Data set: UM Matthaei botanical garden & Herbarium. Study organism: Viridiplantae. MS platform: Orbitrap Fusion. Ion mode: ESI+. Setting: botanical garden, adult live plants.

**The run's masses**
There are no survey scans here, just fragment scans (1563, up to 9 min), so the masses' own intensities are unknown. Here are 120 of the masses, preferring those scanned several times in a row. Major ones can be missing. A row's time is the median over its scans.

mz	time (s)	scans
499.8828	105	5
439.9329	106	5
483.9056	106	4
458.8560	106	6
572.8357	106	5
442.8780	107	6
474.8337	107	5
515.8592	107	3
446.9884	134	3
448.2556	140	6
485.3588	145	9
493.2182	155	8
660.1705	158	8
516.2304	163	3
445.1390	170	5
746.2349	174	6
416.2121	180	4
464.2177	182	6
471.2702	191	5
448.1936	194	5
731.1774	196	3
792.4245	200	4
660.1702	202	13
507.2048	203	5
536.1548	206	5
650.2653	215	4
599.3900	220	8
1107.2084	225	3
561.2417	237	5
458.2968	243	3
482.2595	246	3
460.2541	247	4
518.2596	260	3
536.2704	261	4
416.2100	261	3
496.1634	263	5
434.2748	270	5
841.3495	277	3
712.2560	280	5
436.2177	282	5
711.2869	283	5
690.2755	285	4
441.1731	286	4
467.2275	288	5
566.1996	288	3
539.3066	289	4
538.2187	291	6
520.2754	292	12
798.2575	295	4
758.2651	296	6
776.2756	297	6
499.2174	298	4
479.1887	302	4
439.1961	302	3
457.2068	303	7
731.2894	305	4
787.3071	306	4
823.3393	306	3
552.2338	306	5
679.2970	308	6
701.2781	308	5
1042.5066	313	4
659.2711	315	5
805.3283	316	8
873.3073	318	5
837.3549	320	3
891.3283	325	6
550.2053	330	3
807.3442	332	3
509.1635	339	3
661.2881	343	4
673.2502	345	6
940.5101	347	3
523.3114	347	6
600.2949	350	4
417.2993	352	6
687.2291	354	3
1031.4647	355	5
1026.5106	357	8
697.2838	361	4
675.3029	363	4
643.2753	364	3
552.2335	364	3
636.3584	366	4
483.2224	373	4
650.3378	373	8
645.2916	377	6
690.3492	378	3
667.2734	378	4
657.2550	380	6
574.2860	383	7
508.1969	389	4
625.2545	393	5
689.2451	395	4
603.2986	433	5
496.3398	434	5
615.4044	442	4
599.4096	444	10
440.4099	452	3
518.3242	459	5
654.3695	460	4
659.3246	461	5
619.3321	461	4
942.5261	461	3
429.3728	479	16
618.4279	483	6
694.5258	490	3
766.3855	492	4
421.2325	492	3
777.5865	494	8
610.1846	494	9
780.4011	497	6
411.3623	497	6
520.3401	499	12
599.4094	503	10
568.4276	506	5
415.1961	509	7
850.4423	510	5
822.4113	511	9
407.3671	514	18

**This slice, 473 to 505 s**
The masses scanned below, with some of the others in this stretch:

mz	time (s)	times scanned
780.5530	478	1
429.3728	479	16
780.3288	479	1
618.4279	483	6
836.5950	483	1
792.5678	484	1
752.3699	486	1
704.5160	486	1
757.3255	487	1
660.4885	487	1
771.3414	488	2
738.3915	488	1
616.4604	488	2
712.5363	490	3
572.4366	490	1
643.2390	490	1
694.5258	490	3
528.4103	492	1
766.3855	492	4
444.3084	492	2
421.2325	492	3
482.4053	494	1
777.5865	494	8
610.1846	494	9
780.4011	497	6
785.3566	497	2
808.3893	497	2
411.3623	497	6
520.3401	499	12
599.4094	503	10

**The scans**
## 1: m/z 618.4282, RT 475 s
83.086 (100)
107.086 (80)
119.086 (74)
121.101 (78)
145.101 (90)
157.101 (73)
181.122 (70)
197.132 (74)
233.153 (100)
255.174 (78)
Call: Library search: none. Formula candidates: C36H61NO5P+ 0.28. Fragments with one fitting formula: 157.101 C12H13+, 145.101 C11H13+, 121.101 C9H13+, 119.086 C9H11+, 107.086 C8H11+, 83.086 C6H11+.

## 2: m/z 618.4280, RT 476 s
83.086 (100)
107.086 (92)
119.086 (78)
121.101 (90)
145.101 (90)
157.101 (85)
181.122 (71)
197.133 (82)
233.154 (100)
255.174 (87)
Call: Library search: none. Formula candidates: C36H61NO5P+ 0.28. Fragments with one fitting formula: 157.101 C12H13+, 145.101 C11H13+, 121.101 C9H13+, 119.086 C9H11+, 107.086 C8H11+, 83.086 C6H11+.

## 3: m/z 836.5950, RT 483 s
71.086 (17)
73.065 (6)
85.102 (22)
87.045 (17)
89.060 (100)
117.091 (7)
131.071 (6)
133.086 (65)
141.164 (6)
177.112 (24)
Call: Tentatively CCCCCCCCCCOCCOCCOCCOCCOCCOCCOCCOCCOCCOCCOCCOCCOCCOCCOCCO or a related isomer (C40H82O16, [M+NH4]+). Class: Organooxygen compounds.
Fragment ions: 71.086: C5H11+; 73.065: C4H9O+; 85.102: C6H13+; 87.045: C4H7O2+; 89.060: C4H9O2+; 117.091: C6H13O2+; 131.071: C6H11O3+; 133.086: C6H13O3+; 141.164: C10H21+; 177.112: C8H17O4+
Ranked candidates for C40H82O16 [M+NH4]+: CCCCCCCCCCOCCOCCOCCOCCOCCOCCOCCOCCOCCOCCOCCOCCOCCOCCOCCO (43%); something else (57%)

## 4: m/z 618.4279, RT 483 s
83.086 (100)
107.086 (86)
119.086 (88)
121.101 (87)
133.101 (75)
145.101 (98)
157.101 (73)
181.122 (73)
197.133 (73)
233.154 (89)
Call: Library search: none. Formula candidates: C36H61NO5P+ 0.28. Fragments with one fitting formula: 157.101 C12H13+, 145.101 C11H13+, 133.101 C10H13+, 121.101 C9H13+, 119.086 C9H11+, 107.086 C8H11+, 83.086 C6H11+.

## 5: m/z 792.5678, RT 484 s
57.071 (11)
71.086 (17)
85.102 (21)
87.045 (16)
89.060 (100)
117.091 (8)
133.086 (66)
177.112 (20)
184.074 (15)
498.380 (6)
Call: Tentatively CCCCCCCCCCOCCOCCOCCOCCOCCOCCOCCOCCOCCOCCOCCOCCOCCOCCO or a related isomer (C38H78O15, [M+NH4]+). Class: Organooxygen compounds.
Fragment ions: 57.071: C4H9+; 71.086: C5H11+; 85.102: C6H13+; 87.045: C4H7O2+; 89.060: C4H9O2+; 117.091: C6H13O2+; 133.086: C6H13O3+; 177.112: C8H17O4+

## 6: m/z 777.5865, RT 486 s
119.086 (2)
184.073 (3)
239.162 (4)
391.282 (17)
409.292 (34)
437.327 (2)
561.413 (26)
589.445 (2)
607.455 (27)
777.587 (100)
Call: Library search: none. No formula scored well. Fragments with one fitting formula: 119.086 C9H11+.

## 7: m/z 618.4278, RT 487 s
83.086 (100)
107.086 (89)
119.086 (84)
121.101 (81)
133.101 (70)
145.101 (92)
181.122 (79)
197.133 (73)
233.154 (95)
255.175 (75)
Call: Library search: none. Formula candidates: C36H61NO5P+ 0.28. Fragments with one fitting formula: 145.101 C11H13+, 133.101 C10H13+, 121.101 C9H13+, 119.086 C9H11+, 107.086 C8H11+, 83.086 C6H11+.

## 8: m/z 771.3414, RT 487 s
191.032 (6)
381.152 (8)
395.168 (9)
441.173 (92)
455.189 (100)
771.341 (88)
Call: Likely formula C35H56O17 ([M+Na]+, ion C35H56NaO17+).
Fragment ions: 191.032: C8H8NaO4+; 381.152: C17H26NaO8+; 395.168: C18H28NaO8+; 441.173: C19H30NaO10+; 455.189: C20H32NaO10+; 771.341: C35H56NaO17+ (precursor)

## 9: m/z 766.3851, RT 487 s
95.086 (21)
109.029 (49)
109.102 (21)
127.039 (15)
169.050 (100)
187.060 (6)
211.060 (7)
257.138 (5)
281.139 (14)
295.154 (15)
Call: Appears at about the same time as scan 8, and together they fit one molecule, C35H56O17, as [M+Na]+ there and [M+NH4]+ here. So this ion is probably C35H60NO17+.
Fragment ions: 95.086: C7H11+; 109.029: C6H5O2+; 109.102: C8H13+; 127.039: C6H7O3+; 169.050: C8H9O4+; 187.060: C8H11O5+; 211.060: C10H11O5+; 257.138: C13H21O5+; 281.139: C15H21O5+; 295.154: C16H23O5+

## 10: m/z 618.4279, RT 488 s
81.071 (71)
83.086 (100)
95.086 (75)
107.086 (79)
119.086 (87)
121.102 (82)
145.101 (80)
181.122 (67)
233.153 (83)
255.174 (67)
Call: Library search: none. No formula scored well. Fragments with one fitting formula: 145.101 C11H13+, 121.102 C9H13+, 119.086 C9H11+, 107.086 C8H11+, 95.086 C7H11+, 83.086 C6H11+.

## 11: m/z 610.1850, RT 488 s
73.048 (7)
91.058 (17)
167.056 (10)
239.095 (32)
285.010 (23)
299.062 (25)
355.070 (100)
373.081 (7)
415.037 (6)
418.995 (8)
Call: Likely siloxane background ion.

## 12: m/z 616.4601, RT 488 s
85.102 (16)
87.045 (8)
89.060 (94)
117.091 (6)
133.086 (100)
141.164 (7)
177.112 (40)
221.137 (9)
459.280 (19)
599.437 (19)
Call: Tentatively CCCCCCCCCCOCCOCCOCCOCCOCCOCCOCCOCCOCCOCCO or a related isomer (C30H62O11, [M+NH4]+). Class: Organooxygen compounds.
Fragment ions: 85.102: C6H13+; 87.045: C4H7O2+; 89.060: C4H9O2+; 117.091: C6H13O2+; 133.086: C6H13O3+; 141.164: C10H21+; 177.112: C8H17O4+; 459.280: C20H43O11+ (loss of C10H23N); 599.437: C30H63O11+ (loss of NH3)

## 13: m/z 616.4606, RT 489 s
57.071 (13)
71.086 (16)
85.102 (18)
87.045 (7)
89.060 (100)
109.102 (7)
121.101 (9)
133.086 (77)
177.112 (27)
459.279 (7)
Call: Likely formula C30H62O11 ([M+NH4]+, ion C30H66NO11+). Class: Organooxygen compounds.
Fragment ions: 57.071: C4H9+; 71.086: C5H11+; 85.102: C6H13+; 87.045: C4H7O2+; 89.060: C4H9O2+; 109.102: C8H13+; 121.101: C9H13+; 133.086: C6H13O3+; 177.112: C8H17O4+; 459.279: C20H43O11+ (loss of C10H23N)
Ranked candidates for C30H62O11 [M+NH4]+: CCCCCCCCCCOCCOCCOCCOCCOCCOCCOCCOCCOCCOCCO (46%); something else (54%)

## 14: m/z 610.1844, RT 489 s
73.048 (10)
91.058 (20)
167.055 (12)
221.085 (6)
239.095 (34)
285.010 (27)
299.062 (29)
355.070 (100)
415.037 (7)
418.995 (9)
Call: Likely siloxane background ion.

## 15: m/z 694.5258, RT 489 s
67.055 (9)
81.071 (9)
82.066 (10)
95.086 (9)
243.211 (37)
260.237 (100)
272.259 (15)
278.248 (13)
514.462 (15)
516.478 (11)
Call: Lipid HexCer 34:4;O2 (C40H71NO8, [M+H]+); chains and positions are not fixed.
Fragment ions: 67.055: C5H7+; 81.071: C6H9+; 82.066: C5H8N+; 95.086: C7H11+; 243.211: C18H27+; 260.237: C18H30N+; 272.259: C16H34NO2+; 278.248: C18H32NO+; 514.462: C34H60NO2+ (loss of C6H12O6); 516.478: C34H62NO2+ (loss of C6H10O6)

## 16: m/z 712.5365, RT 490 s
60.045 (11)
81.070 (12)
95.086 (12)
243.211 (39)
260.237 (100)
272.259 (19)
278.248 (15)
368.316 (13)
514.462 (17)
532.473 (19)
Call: Tentatively the lipid HexCer 34:3;O3 (C40H73NO9, [M+H]+).
Fragment ions: 60.045: C2H6NO+; 81.070: C6H9+; 95.086: C7H11+; 243.211: C18H27+; 260.237: C18H30N+; 272.259: C16H34NO2+; 278.248: C18H32NO+; 368.316: C22H42NO3+; 514.462: C34H60NO2+ (loss of C6H14O7); 532.473: C34H62NO3+ (loss of C6H12O6)

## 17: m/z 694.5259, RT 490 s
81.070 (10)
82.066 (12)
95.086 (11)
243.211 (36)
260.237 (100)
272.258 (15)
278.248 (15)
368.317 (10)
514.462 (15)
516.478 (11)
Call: Comes out with scan 16, and the two masses fit one molecule, C40H73NO9, as [M+H]+ there and [M+H-H2O]+ here. Without that clue: Lipid HexCer 34:4;O2 (C40H71NO8, [M+H]+); chains and positions are not fixed.
Fragment ions: 81.070: C6H9+; 82.066: C5H8N+; 95.086: C7H11+; 243.211: C18H27+; 260.237: C18H30N+; 272.258: C16H34NO2+; 278.248: C18H32NO+; 368.317: C22H42NO3+; 514.462: C34H60NO2+ (loss of C6H12O6); 516.478: C34H62NO2+ (loss of C6H10O6)

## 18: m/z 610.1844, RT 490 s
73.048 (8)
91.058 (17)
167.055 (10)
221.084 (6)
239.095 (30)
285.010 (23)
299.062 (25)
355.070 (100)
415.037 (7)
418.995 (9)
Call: Likely siloxane background ion.

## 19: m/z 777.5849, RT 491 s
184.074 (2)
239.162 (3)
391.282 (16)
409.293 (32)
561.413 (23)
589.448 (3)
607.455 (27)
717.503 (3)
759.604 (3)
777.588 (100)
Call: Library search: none. No formula scored well.

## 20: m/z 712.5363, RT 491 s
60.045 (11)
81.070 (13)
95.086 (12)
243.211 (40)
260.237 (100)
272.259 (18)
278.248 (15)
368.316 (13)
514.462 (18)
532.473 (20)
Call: Tentatively the lipid HexCer 34:3;O3 (C40H73NO9, [M+H]+).
Fragment ions: 60.045: C2H6NO+; 81.070: C6H9+; 95.086: C7H11+; 243.211: C18H27+; 260.237: C18H30N+; 272.259: C16H34NO2+; 278.248: C18H32NO+; 368.316: C22H42NO3+; 514.462: C34H60NO2+ (loss of C6H14O7); 532.473: C34H62NO3+ (loss of C6H12O6)

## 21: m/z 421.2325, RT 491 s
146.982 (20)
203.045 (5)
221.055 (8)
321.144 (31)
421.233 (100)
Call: Likely formula C18H39O7P ([M+Na]+, ion C18H39NaO7P+). Class: Organic phosphoric acids and derivatives.
Fragment ions: 146.982: C2H5NaO4P+; 203.045: C6H13NaO4P+; 221.055: C6H15NaO5P+; 321.144: C12H27NaO6P+ (loss of C6H12O); 421.233: C18H39NaO7P+ (precursor)
Ranked candidates for C18H39O7P [M+Na]+: Tri(butoxyethyl)phosphate, CCCCOCCOP(=O)(OCCOCCCC)OCCOCCCC (17%); something else (83%)

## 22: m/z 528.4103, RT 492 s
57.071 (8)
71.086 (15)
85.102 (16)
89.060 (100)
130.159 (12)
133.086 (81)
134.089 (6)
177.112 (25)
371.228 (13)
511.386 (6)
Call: Tentatively CCCCCCCCCCOCCOCCOCCOCCOCCOCCOCCOCCO or a related isomer (C26H54O9, [M+NH4]+).
Fragment ions: 57.071: C4H9+; 71.086: C5H11+; 85.102: C6H13+; 89.060: C4H9O2+; 133.086: C6H13O3+; 177.112: C8H17O4+; 371.228: C16H35O9+ (loss of C10H23N); 511.386: C26H55O9+ (loss of NH3)

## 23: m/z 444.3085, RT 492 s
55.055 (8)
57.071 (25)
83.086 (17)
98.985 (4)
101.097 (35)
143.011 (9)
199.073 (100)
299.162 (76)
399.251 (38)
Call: Likely formula C20H43O7P ([M+NH4]+, ion C20H47NO7P+).
Fragment ions: 55.055: C4H7+; 57.071: C4H9+; 83.086: C6H11+; 98.985: H4O4P+; 101.097: C6H13O+; 143.011: C2H8O5P+; 199.073: C6H16O5P+; 299.162: C12H28O6P+ (loss of C8H19NO); 399.251: C18H40O7P+ (loss of C2H7N)

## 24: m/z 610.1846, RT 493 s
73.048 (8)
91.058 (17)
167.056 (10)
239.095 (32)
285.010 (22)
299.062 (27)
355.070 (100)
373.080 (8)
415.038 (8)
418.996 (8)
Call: Likely siloxane background ion.

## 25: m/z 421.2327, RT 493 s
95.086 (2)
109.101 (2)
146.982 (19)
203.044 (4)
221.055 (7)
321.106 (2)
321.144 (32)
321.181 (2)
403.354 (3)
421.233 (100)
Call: Likely formula C18H39O7P ([M+Na]+, ion C18H39NaO7P+).
Fragment ions: 95.086: C7H11+; 109.101: C8H13+; 146.982: C2H5NaO4P+; 203.044: C6H13NaO4P+; 221.055: C6H15NaO5P+; 321.144: C12H27NaO6P+ (loss of C6H12O); 321.181: C13H31NaO5P+ (loss of C5H8O2); 421.233: C18H39NaO7P+ (precursor)
Ranked candidates for C18H39O7P [M+Na]+: Tri(butoxyethyl)phosphate, CCCCOCCOP(=O)(OCCOCCCC)OCCOCCCC (17%); something else (83%)

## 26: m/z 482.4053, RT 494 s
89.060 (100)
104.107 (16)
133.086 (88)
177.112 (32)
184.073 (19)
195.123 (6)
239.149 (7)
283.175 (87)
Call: Likely formula C25H52O7 ([M+NH4]+, ion C25H56NO7+).
Fragment ions: 195.123: C8H19O5+; 239.149: C10H23O6+; 283.175: C12H27O7+ (loss of C13H29N)
Ranked candidates for C25H52O7 [M+NH4]+: CCCCCCCCCCCCCOCCOCCOCCOCCOCCOCCO (27%); CCCCCCCCCCCC(C)OCCOCCOCCOCCOCCOCCO (in silico) (8%); something else (65%)

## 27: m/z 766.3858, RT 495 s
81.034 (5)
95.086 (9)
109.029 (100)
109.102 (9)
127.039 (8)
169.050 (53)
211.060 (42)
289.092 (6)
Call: Appears at about the same time as scan 8, and the two masses fit one molecule, C35H56O17, as [M+Na]+ there and [M+NH4]+ here. That would make the ion C35H60NO17+.
Fragment ions: 81.034: C5H5O+; 95.086: C7H11+; 109.029: C6H5O2+; 109.102: C8H13+; 127.039: C6H7O3+; 169.050: C8H9O4+; 211.060: C10H11O5+; 289.092: C12H17O8+

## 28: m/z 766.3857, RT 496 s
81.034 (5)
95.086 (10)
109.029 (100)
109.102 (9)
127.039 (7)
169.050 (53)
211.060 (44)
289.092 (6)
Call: Comes out with scan 8, and together they fit one molecule, C35H56O17, as [M+Na]+ there and [M+NH4]+ here. That would make the ion C35H60NO17+.
Fragment ions: 81.034: C5H5O+; 95.086: C7H11+; 109.029: C6H5O2+; 109.102: C8H13+; 127.039: C6H7O3+; 169.050: C8H9O4+; 211.060: C10H11O5+; 289.092: C12H17O8+

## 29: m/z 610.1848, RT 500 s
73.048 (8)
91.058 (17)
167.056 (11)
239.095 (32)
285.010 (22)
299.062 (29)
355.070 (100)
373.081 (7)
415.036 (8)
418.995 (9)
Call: Likely siloxane background ion.

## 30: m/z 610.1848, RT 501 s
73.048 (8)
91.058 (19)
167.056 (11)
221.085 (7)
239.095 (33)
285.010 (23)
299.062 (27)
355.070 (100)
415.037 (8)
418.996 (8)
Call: Likely siloxane background ion.

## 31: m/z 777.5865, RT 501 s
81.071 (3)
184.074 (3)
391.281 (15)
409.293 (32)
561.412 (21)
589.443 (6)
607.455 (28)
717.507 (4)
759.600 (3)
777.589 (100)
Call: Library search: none. No formula scored well.

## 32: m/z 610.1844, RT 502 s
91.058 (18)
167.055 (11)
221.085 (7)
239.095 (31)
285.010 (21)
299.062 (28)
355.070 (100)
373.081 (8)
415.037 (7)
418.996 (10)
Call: Likely siloxane background ion.

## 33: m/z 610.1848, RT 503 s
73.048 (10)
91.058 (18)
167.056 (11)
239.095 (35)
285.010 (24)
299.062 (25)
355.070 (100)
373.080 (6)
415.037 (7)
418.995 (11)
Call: Likely siloxane background ion.

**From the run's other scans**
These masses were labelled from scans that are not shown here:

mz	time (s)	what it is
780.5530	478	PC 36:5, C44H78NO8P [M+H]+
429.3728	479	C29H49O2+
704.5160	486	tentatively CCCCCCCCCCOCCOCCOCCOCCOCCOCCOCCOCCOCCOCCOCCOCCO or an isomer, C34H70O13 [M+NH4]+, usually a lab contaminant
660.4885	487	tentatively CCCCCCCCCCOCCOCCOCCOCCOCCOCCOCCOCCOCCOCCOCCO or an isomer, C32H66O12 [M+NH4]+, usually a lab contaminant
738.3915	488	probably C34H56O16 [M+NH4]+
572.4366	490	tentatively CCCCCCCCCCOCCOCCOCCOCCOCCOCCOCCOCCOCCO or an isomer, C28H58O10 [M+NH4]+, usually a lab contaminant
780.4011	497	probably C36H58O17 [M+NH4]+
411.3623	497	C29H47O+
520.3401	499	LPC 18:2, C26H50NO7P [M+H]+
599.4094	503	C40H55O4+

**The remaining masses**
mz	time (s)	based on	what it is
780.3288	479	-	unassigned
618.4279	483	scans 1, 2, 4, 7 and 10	unassigned
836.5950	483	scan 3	tentatively CCCCCCCCCCOCCOCCOCCOCCOCCOCCOCCOCCOCCOCCOCCOCCOCCOCCOCCO or an isomer, C40H82O16 [M+NH4]+, usually a lab contaminant
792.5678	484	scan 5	tentatively CCCCCCCCCCOCCOCCOCCOCCOCCOCCOCCOCCOCCOCCOCCOCCOCCOCCO or an isomer, C38H78O15 [M+NH4]+, usually a lab contaminant
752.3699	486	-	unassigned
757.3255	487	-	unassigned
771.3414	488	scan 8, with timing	probably [M+Na]+ of the molecule that gives 766.3855 (C35H56O17)
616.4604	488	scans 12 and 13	tentatively CCCCCCCCCCOCCOCCOCCOCCOCCOCCOCCOCCOCCOCCO or an isomer, C30H62O11 [M+NH4]+, usually a lab contaminant
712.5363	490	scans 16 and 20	tentatively HexCer 34:3;O3, C40H73NO9 [M+H]+
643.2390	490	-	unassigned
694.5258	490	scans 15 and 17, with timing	HexCer 34:4;O2, C40H71NO8 [M+H]+, though it may just be [M+H-H2O]+ of the molecule that gives 712.5363 (tentatively HexCer 34:3;O3)
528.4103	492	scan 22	tentatively CCCCCCCCCCOCCOCCOCCOCCOCCOCCOCCOCCO or an isomer, C26H54O9 [M+NH4]+, usually a lab contaminant
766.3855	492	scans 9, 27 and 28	probably C35H56O17 [M+NH4]+
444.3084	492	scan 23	probably C20H43O7P [M+NH4]+
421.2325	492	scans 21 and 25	probably C18H39O7P [M+Na]+
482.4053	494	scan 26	probably C25H52O7 [M+NH4]+
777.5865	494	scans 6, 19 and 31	unassigned
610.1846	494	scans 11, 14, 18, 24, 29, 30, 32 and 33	probably a siloxane background ion
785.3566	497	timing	probably [M+Na]+ of the molecule that gives 780.4011 (C36H58O17)
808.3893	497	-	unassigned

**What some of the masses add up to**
- At 492 s, 2 masses probably come from one molecule, C35H56O17: 766.3855 [M+NH4]+ and 771.3414 [M+Na]+.
- At 497 s, 2 masses probably come from one molecule, C36H58O17: 780.4011 [M+NH4]+ and 785.3566 [M+Na]+.